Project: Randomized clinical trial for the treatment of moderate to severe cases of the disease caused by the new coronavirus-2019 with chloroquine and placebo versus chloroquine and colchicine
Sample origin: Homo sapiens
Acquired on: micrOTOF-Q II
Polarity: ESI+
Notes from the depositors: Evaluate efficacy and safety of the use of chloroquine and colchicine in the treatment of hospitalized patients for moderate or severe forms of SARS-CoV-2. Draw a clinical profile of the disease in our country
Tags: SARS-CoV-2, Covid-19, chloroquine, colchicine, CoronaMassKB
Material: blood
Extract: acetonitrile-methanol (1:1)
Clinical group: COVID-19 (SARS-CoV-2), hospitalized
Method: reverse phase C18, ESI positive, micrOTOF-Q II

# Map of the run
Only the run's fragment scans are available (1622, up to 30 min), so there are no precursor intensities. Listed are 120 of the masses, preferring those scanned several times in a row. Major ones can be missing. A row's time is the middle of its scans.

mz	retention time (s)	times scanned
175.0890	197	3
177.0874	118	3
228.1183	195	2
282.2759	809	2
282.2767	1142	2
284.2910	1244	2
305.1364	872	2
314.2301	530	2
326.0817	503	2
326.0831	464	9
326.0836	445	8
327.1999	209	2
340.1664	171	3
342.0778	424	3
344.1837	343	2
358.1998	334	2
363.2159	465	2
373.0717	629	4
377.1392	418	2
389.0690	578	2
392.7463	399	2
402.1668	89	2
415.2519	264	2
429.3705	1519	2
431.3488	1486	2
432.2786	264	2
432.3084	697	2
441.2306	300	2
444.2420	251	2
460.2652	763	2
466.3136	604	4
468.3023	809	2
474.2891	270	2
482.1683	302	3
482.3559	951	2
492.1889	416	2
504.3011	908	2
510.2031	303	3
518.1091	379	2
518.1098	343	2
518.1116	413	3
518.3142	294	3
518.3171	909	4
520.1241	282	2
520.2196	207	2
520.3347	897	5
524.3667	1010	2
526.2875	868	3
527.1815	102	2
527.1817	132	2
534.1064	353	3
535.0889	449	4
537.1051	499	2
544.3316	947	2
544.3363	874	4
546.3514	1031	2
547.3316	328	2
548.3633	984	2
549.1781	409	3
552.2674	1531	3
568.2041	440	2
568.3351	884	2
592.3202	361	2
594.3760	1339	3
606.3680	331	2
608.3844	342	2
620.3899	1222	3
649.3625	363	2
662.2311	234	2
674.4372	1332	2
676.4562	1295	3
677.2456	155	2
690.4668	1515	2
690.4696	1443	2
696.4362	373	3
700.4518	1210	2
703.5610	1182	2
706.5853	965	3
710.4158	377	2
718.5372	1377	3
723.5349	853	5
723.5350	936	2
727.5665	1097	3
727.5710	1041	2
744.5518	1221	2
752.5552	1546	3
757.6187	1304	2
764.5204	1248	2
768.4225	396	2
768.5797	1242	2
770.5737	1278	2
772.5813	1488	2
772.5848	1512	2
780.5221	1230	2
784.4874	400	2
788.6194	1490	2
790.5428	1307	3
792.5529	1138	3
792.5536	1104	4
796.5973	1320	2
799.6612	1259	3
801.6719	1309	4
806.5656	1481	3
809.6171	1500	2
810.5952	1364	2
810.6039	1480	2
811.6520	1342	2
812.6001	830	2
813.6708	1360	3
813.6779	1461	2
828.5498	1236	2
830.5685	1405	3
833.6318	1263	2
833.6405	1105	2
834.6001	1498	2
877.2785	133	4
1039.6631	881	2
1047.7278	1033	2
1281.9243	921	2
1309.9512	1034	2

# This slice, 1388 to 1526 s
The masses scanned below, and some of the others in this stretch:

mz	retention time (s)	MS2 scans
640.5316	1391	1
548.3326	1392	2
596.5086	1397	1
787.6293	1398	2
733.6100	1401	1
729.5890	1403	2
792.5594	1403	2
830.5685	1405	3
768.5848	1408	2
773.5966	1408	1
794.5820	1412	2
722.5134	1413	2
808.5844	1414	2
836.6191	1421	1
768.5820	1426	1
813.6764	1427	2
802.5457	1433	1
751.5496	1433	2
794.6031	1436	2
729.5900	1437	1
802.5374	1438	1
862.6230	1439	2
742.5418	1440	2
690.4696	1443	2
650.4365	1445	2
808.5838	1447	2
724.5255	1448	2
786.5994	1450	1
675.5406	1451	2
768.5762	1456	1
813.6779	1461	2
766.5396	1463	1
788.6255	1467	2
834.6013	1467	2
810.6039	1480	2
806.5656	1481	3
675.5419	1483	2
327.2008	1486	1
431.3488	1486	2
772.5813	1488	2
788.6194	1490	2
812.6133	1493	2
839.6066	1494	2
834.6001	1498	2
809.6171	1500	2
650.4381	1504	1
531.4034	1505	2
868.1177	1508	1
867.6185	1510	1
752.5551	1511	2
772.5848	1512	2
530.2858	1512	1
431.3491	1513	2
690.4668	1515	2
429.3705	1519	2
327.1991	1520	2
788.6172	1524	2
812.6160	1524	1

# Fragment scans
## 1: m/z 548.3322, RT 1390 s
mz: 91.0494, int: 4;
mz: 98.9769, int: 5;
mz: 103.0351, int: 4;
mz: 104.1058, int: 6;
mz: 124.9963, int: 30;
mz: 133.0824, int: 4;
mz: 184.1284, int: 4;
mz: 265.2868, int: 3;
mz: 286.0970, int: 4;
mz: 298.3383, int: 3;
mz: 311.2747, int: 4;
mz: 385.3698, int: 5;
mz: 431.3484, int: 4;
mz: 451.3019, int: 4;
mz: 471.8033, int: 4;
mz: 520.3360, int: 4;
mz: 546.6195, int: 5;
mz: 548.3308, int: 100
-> Neutral losses: CO to 520.3360. Fragments with one fitting formula: 104.1058 C5H14NO+. Often a marker: 104.1058 (choline); isomers are possible.

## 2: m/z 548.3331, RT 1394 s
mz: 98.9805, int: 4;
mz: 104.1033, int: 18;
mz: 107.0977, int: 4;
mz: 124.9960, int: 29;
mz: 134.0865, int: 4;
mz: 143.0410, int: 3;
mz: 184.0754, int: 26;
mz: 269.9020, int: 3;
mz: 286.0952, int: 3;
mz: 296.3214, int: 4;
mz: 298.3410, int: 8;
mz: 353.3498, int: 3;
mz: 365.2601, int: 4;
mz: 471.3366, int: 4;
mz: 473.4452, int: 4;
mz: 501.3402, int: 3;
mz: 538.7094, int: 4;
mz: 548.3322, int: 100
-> Ion formula probably C27H51NO8P+.

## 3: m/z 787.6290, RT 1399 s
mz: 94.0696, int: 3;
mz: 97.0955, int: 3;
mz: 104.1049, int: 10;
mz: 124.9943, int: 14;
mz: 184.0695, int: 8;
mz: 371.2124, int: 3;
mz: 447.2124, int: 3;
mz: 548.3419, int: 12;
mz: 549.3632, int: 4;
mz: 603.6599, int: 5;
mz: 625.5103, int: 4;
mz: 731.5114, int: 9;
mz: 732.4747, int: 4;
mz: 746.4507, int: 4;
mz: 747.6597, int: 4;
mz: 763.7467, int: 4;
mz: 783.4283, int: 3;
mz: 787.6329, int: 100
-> Ion formula probably C44H88N2O7P+.

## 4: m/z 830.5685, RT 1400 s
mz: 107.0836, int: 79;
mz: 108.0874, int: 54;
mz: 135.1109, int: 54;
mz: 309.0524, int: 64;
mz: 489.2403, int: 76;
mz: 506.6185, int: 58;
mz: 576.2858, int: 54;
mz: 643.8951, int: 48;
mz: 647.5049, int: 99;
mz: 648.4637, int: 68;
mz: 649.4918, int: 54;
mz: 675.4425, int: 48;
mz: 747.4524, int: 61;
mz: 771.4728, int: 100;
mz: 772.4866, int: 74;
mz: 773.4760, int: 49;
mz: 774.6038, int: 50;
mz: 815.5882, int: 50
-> Ion formula probably C46H82NNaO8P+. This ion alone may not settle the call.

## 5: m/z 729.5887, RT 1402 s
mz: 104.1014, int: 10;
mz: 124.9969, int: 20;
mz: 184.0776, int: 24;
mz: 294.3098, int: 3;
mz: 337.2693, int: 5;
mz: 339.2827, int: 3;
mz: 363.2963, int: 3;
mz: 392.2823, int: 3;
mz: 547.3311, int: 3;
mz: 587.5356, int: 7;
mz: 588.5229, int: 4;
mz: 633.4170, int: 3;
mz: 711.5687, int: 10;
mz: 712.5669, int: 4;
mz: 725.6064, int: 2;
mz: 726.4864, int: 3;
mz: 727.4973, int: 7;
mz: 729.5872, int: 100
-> Ion formula probably C41H82N2O6P+.

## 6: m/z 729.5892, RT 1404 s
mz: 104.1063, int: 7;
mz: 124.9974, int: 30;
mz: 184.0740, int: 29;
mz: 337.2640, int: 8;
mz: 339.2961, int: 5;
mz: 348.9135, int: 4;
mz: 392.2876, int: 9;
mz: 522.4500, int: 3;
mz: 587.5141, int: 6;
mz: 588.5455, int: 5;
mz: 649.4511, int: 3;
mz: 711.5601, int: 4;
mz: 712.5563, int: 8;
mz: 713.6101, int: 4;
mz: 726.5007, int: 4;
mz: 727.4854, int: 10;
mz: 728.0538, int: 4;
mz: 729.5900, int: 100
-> SM 36:2;O2, C41H81N2O6P, [M+H]+; sphingomyelin by its class-specific fragments.
Peak formulas, by exact mass:
729.5900 = precursor
712.5563 = C41H79NO6P+ loss of NH3
588.5455 = C35H75NO3P+
587.5141 = C35H72O4P+
339.2961 = C20H39N2O2+
124.9974 = C4HN2O3+
104.1063 = C5H14NO+

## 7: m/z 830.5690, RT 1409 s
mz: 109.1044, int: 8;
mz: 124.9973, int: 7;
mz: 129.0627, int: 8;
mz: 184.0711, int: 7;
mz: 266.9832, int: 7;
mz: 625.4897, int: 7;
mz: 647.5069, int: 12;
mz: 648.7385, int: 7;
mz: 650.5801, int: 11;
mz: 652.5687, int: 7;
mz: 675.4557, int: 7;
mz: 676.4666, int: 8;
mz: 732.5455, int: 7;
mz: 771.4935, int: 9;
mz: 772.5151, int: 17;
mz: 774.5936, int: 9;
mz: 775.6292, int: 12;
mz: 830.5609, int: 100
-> Ion formula probably C46H82NNaO8P+. This ion alone may not settle the call.

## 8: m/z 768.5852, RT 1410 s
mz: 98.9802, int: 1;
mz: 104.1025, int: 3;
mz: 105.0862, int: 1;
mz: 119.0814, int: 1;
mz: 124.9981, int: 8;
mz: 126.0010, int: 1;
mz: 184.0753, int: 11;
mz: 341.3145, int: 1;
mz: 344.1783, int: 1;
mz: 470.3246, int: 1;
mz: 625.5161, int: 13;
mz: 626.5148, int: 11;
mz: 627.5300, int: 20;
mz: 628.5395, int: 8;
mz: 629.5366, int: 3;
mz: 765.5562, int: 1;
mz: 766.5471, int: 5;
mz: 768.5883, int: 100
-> Tentatively the lipid PC O-36:4 (C44H82NO7P, [M+H]+). (p = 0.57).
Peak formulas, by exact mass:
768.5883 = precursor
628.5395 = C37H75NO4P+
470.3246 = C22H49NO7P+
184.0753 = C12H10NO+
124.9981 = C2H6O4P+

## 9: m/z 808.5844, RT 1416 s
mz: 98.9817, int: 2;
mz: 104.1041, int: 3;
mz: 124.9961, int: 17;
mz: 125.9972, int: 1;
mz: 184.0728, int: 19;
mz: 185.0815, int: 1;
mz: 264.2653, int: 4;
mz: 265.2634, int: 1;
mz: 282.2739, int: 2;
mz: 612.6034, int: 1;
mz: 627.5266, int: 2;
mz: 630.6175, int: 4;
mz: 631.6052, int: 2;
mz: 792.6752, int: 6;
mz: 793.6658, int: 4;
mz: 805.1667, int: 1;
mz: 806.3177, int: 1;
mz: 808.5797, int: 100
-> Fragments are those of a phosphatidylcholine. Mass fits PC 38:5, C46H82NO8P, as [M+H]+. Sum composition; the individual chains are not resolved.
Peak formulas, by exact mass:
808.5797 = precursor
631.6052 = C42H79O3+
630.6175 = C42H80NO2+
612.6034 = C42H78NO+
264.2653 = C18H34N+
185.0815 = C9H13O4+
184.0728 = C5H15NO4P+

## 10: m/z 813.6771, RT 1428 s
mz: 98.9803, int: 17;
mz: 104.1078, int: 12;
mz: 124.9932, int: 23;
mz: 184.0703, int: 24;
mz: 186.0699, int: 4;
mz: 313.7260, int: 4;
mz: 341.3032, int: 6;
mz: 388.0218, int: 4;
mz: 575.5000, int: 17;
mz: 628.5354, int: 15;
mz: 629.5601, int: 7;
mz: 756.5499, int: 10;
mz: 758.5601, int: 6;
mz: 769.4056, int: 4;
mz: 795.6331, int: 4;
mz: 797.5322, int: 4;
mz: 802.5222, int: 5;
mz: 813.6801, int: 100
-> [M+H]+ of SM 42:2;O2, C47H93N2O6P (rule-based lipid annotation).
Peak formulas, by exact mass:
813.6801 = precursor
629.5601 = C38H78O4P+
341.3032 = C21H41O3+
104.1078 = C5H14NO+

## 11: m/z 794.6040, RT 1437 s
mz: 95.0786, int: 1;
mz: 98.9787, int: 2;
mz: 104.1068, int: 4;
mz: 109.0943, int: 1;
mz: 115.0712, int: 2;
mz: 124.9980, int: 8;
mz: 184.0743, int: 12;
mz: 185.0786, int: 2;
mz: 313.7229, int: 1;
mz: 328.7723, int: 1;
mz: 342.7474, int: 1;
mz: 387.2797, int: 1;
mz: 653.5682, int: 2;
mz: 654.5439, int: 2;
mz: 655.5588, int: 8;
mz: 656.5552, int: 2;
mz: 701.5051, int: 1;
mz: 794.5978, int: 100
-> ether phosphatidylcholine; PC O-38:5; C46H84NO7P; [M+H]+. Only the total of carbons and double bonds is known.
Peak formulas, by exact mass:
794.5978 = precursor
124.9980 = C2H6O4P+
104.1068 = C5H14NO+

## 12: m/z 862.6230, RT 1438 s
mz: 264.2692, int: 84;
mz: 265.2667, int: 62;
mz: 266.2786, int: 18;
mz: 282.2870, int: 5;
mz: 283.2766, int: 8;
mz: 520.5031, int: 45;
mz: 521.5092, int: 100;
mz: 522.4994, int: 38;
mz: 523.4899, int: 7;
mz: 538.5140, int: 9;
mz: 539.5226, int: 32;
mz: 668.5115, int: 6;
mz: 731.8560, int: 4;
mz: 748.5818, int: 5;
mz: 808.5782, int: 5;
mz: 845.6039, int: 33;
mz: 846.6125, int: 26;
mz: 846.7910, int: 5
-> Composition C46H88NO13+; not identified further. (p = 0.94). Class: Sphingolipids.
Peak formulas, by exact mass:
845.6039 = C46H85O13+ loss of NH3
808.5782 = C42H82NO13+ loss of C4H6
668.5115 = C38H70NO8+
538.5140 = C34H68NO3+
520.5031 = C34H66NO2+
264.2692 = C18H34N+

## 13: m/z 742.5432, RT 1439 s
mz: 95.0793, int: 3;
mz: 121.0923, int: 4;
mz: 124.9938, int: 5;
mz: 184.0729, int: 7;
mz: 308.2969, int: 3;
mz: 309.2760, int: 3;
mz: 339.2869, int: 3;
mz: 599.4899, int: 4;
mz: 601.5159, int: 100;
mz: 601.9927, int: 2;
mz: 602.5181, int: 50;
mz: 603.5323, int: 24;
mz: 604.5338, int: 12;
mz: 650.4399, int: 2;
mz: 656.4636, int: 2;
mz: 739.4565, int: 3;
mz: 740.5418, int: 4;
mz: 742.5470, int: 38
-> Composition C41H77NO8P+; not identified further. (p = 0.99). Class: Glycerophospholipids.
Peak formulas, by exact mass:
603.5323 = C39H71O4+
601.5159 = C39H69O4+
184.0729 = C5H15NO4P+

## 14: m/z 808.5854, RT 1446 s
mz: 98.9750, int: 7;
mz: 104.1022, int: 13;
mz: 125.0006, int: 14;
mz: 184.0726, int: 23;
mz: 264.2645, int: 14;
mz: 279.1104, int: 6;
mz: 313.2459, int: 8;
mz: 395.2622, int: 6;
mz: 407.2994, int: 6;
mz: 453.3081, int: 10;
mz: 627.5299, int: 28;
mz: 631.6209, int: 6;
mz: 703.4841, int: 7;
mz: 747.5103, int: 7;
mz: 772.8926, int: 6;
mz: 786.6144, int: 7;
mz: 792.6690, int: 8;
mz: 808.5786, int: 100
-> Tentatively the lipid PC 36:2 (C44H84NO8P, [M+Na]+). This ion alone may not settle the call. (p = 0.62).
Peak formulas, by exact mass:
808.5786 = precursor
313.2459 = C20H34NaO+
279.1104 = C13H21NaO3P+
264.2645 = C16H35NNa+

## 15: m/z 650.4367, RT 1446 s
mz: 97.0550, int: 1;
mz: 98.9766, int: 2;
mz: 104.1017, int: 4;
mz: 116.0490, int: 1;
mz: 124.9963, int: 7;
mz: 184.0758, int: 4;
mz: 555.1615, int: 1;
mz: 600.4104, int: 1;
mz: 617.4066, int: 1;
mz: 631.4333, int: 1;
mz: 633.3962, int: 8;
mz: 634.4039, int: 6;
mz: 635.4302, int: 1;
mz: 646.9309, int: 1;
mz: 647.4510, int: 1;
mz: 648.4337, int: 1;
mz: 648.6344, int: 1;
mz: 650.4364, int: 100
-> Ion formula probably C33H65NO9P+.

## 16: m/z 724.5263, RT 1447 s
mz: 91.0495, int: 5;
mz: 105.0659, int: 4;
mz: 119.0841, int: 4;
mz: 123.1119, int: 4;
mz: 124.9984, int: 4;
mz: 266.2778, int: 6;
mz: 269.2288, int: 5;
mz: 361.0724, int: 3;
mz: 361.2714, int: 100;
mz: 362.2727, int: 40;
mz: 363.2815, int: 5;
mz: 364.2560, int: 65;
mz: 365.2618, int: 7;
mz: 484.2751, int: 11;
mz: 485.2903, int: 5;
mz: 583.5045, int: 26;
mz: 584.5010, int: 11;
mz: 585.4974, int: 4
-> Likely formula C41H74NO7P ([M+H]+, ion C41H75NO7P+). (p = 0.97). Class: Glycerophospholipids.
Peak formulas, by exact mass:
584.5010 = C38H66NO3+
583.5045 = C39H67O3+
361.2714 = C23H37O3+

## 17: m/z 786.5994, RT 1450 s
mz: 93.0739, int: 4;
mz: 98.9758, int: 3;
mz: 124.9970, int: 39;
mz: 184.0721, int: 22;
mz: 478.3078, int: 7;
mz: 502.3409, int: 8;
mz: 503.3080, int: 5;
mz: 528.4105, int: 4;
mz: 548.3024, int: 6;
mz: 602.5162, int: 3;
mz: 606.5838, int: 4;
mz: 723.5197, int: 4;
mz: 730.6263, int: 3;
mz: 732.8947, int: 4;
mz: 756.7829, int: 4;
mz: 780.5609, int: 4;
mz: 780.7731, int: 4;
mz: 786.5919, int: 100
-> Lipid: PC 36:2 (C44H84NO8P, [M+H]+).
Peak formulas, by exact mass:
786.5919 = precursor
528.4105 = C30H59NO4P+
503.3080 = C26H48O7P+
184.0721 = C5H15NO4P+

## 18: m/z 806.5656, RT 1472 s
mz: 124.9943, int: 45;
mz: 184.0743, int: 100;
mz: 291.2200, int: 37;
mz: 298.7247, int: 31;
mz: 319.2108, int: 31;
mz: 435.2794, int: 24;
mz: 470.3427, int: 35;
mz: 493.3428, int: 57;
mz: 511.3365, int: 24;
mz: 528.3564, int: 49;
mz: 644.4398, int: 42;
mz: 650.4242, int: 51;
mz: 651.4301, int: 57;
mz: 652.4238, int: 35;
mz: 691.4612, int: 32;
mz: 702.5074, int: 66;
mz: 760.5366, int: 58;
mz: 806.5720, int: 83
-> Fragments are those of a phosphatidylcholine. Mass fits PC 38:6, C46H80NO8P, as [M+H]+. Only the total of carbons and double bonds is known.
Peak formulas, by exact mass:
806.5720 = precursor
691.4612 = C40H68O7P+
651.4301 = C37H64O7P+
644.4398 = C38H63NO5P+
493.3428 = C29H50O4P+

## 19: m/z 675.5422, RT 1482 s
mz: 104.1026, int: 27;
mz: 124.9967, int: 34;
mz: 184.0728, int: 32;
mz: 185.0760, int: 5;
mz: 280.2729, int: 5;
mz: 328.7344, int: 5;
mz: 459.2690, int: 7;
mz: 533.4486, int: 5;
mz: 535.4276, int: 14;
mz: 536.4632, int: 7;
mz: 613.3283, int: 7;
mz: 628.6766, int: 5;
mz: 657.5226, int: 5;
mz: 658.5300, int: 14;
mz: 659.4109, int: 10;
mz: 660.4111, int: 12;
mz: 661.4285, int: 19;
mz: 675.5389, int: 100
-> [M+H]+ of SM 32:1;O2, C37H75N2O6P (rule-based lipid annotation). Sum composition; the individual chains are not resolved.
Peak formulas, by exact mass:
675.5389 = precursor
184.0728 = C5H15NO4P+
124.9967 = C4HN2O3+

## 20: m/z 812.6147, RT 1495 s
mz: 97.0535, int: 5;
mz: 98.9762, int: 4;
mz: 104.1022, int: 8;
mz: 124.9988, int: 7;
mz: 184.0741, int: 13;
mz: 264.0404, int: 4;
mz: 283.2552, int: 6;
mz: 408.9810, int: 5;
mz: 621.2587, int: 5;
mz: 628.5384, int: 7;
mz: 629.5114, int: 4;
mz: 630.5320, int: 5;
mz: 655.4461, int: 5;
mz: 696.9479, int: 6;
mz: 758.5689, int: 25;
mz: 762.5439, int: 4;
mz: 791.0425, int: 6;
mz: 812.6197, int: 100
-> Level 3: PC 38:3 | C46H86NO8P | [M+H]+.
Peak formulas, by exact mass:
812.6197 = precursor
758.5689 = C42H81NO8P+ loss of C4H6
629.5114 = C40H69O5+
264.0404 = C12H11NO4P+
124.9988 = C2H6O4P+

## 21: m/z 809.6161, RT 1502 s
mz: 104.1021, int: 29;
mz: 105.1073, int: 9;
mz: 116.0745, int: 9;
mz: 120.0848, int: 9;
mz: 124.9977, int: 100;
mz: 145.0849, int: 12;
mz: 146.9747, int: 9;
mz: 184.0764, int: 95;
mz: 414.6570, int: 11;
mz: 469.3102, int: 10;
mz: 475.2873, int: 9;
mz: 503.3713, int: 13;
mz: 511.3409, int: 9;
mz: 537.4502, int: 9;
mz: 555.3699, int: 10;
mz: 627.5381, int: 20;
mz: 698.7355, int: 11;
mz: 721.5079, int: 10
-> Ion formula probably C46H86N2O7P+. (p = 0.73).
Peak formulas, by exact mass:
721.5079 = C42H74O7P+ loss of C4H12N2
475.2873 = C23H44N2O6P+
184.0764 = C12H10NO+
145.0849 = C7H13O3+
124.9977 = C4HN2O3+

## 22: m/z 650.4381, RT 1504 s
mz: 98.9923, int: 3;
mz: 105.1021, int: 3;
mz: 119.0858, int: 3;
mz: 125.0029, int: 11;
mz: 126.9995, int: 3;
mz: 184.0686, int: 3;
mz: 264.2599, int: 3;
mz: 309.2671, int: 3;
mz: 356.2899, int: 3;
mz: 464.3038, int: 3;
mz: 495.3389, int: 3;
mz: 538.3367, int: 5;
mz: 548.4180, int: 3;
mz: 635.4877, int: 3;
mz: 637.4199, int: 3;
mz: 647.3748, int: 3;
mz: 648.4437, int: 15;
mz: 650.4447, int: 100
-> Fragments with one fitting formula: 119.0858 C9H11+, 105.1021 C4H13N2O+.

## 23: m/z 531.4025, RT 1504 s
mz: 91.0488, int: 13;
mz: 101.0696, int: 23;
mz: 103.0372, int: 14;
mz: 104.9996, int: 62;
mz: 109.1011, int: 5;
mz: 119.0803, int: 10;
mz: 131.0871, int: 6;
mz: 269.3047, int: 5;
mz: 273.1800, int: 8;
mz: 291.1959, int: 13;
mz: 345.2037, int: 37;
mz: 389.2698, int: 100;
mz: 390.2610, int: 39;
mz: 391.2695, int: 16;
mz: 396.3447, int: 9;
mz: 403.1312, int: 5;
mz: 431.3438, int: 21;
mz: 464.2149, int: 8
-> Fragments with one fitting formula: 109.1011 C8H13+, 103.0372 C4H7O3+, 101.0696 C4H9N2O+.

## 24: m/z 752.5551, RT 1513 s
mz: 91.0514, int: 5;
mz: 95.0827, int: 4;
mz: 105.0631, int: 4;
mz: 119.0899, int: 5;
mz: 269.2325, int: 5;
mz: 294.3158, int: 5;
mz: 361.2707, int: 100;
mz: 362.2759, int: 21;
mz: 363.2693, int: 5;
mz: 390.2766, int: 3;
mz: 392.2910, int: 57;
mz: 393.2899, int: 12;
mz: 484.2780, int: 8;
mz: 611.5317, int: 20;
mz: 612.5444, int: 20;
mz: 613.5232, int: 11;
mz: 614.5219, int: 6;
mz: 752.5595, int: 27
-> Tentatively the lipid PE O-38:5 (C43H78NO7P, [M+H]+). (p = 0.57).
Peak formulas, by exact mass:
752.5595 = precursor
614.5219 = C36H73NO4P+
612.5444 = C37H75NO3P+
484.2780 = C25H43NO6P+
361.2707 = C23H37O3+
294.3158 = C20H40N+

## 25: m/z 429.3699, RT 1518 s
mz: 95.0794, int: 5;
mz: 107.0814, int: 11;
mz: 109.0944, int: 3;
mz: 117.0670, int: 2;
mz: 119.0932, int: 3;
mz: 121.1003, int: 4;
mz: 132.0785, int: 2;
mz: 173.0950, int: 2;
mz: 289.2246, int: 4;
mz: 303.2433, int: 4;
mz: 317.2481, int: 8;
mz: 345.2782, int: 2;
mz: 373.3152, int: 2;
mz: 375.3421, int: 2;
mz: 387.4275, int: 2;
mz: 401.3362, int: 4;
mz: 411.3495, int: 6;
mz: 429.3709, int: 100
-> Ion formula probably C29H49O2+. This scan alone may not settle the call.

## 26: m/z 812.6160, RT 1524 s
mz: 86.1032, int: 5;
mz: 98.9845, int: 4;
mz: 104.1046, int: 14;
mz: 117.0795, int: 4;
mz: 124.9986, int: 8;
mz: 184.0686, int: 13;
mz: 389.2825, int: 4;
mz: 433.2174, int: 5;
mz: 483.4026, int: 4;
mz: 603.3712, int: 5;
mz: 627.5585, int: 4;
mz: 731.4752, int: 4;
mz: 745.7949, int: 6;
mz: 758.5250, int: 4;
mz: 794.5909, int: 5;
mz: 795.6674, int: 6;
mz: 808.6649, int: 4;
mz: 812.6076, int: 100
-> Ion formula probably C46H87NO8P+.

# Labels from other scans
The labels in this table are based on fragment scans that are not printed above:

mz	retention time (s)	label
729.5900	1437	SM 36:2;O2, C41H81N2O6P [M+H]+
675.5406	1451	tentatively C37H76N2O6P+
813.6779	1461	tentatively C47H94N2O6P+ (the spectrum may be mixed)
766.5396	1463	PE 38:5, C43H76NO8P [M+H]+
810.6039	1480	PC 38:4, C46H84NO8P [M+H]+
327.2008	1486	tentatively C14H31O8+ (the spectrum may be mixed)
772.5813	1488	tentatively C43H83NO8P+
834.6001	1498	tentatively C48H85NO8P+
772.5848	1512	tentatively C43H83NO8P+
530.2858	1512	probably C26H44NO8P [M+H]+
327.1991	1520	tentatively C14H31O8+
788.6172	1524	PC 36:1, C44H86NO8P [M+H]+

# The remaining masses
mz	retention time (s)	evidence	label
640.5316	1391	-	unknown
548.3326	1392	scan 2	tentatively C27H51NO8P+
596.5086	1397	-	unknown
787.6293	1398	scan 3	tentatively C44H88N2O7P+
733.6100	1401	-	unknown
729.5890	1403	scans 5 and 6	SM 36:2;O2, C41H81N2O6P [M+H]+
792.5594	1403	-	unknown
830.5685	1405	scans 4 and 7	tentatively C46H82NNaO8P+
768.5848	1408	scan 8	tentatively PC O-36:4, C44H82NO7P [M+H]+
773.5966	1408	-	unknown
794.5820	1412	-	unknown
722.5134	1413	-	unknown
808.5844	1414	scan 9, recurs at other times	PC 38:5, C46H82NO8P [M+H]+ (perhaps background, or a peak's tail)
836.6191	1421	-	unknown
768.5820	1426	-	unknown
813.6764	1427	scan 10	SM 42:2;O2, C47H93N2O6P [M+H]+
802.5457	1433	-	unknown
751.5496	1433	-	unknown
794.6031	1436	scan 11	PC O-38:5, C46H84NO7P [M+H]+
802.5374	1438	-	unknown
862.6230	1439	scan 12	C46H88NO13+
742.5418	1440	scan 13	C41H77NO8P+
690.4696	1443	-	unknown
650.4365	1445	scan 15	tentatively C33H65NO9P+
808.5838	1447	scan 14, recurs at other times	tentatively PC 36:2, C44H84NO8P [M+Na]+ (perhaps background, or a peak's tail)
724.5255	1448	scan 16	probably C41H74NO7P [M+H]+
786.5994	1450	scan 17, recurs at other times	PC 36:2, C44H84NO8P [M+H]+ (perhaps background, or a peak's tail)
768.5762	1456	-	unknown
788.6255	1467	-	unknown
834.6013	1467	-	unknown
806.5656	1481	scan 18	PC 38:6, C46H80NO8P [M+H]+
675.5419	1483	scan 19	SM 32:1;O2, C37H75N2O6P [M+H]+
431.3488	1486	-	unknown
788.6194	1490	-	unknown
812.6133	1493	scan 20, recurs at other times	PC 38:3, C46H86NO8P [M+H]+ (perhaps background, or a peak's tail)
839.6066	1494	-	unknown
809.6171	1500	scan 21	tentatively C46H86N2O7P+
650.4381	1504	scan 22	unknown
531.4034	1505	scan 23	unknown
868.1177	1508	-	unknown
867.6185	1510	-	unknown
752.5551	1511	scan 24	tentatively PE O-38:5, C43H78NO7P [M+H]+
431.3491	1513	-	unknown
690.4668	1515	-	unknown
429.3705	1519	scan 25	tentatively C29H49O2+
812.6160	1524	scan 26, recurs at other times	tentatively C46H87NO8P+ (perhaps background, or a peak's tail)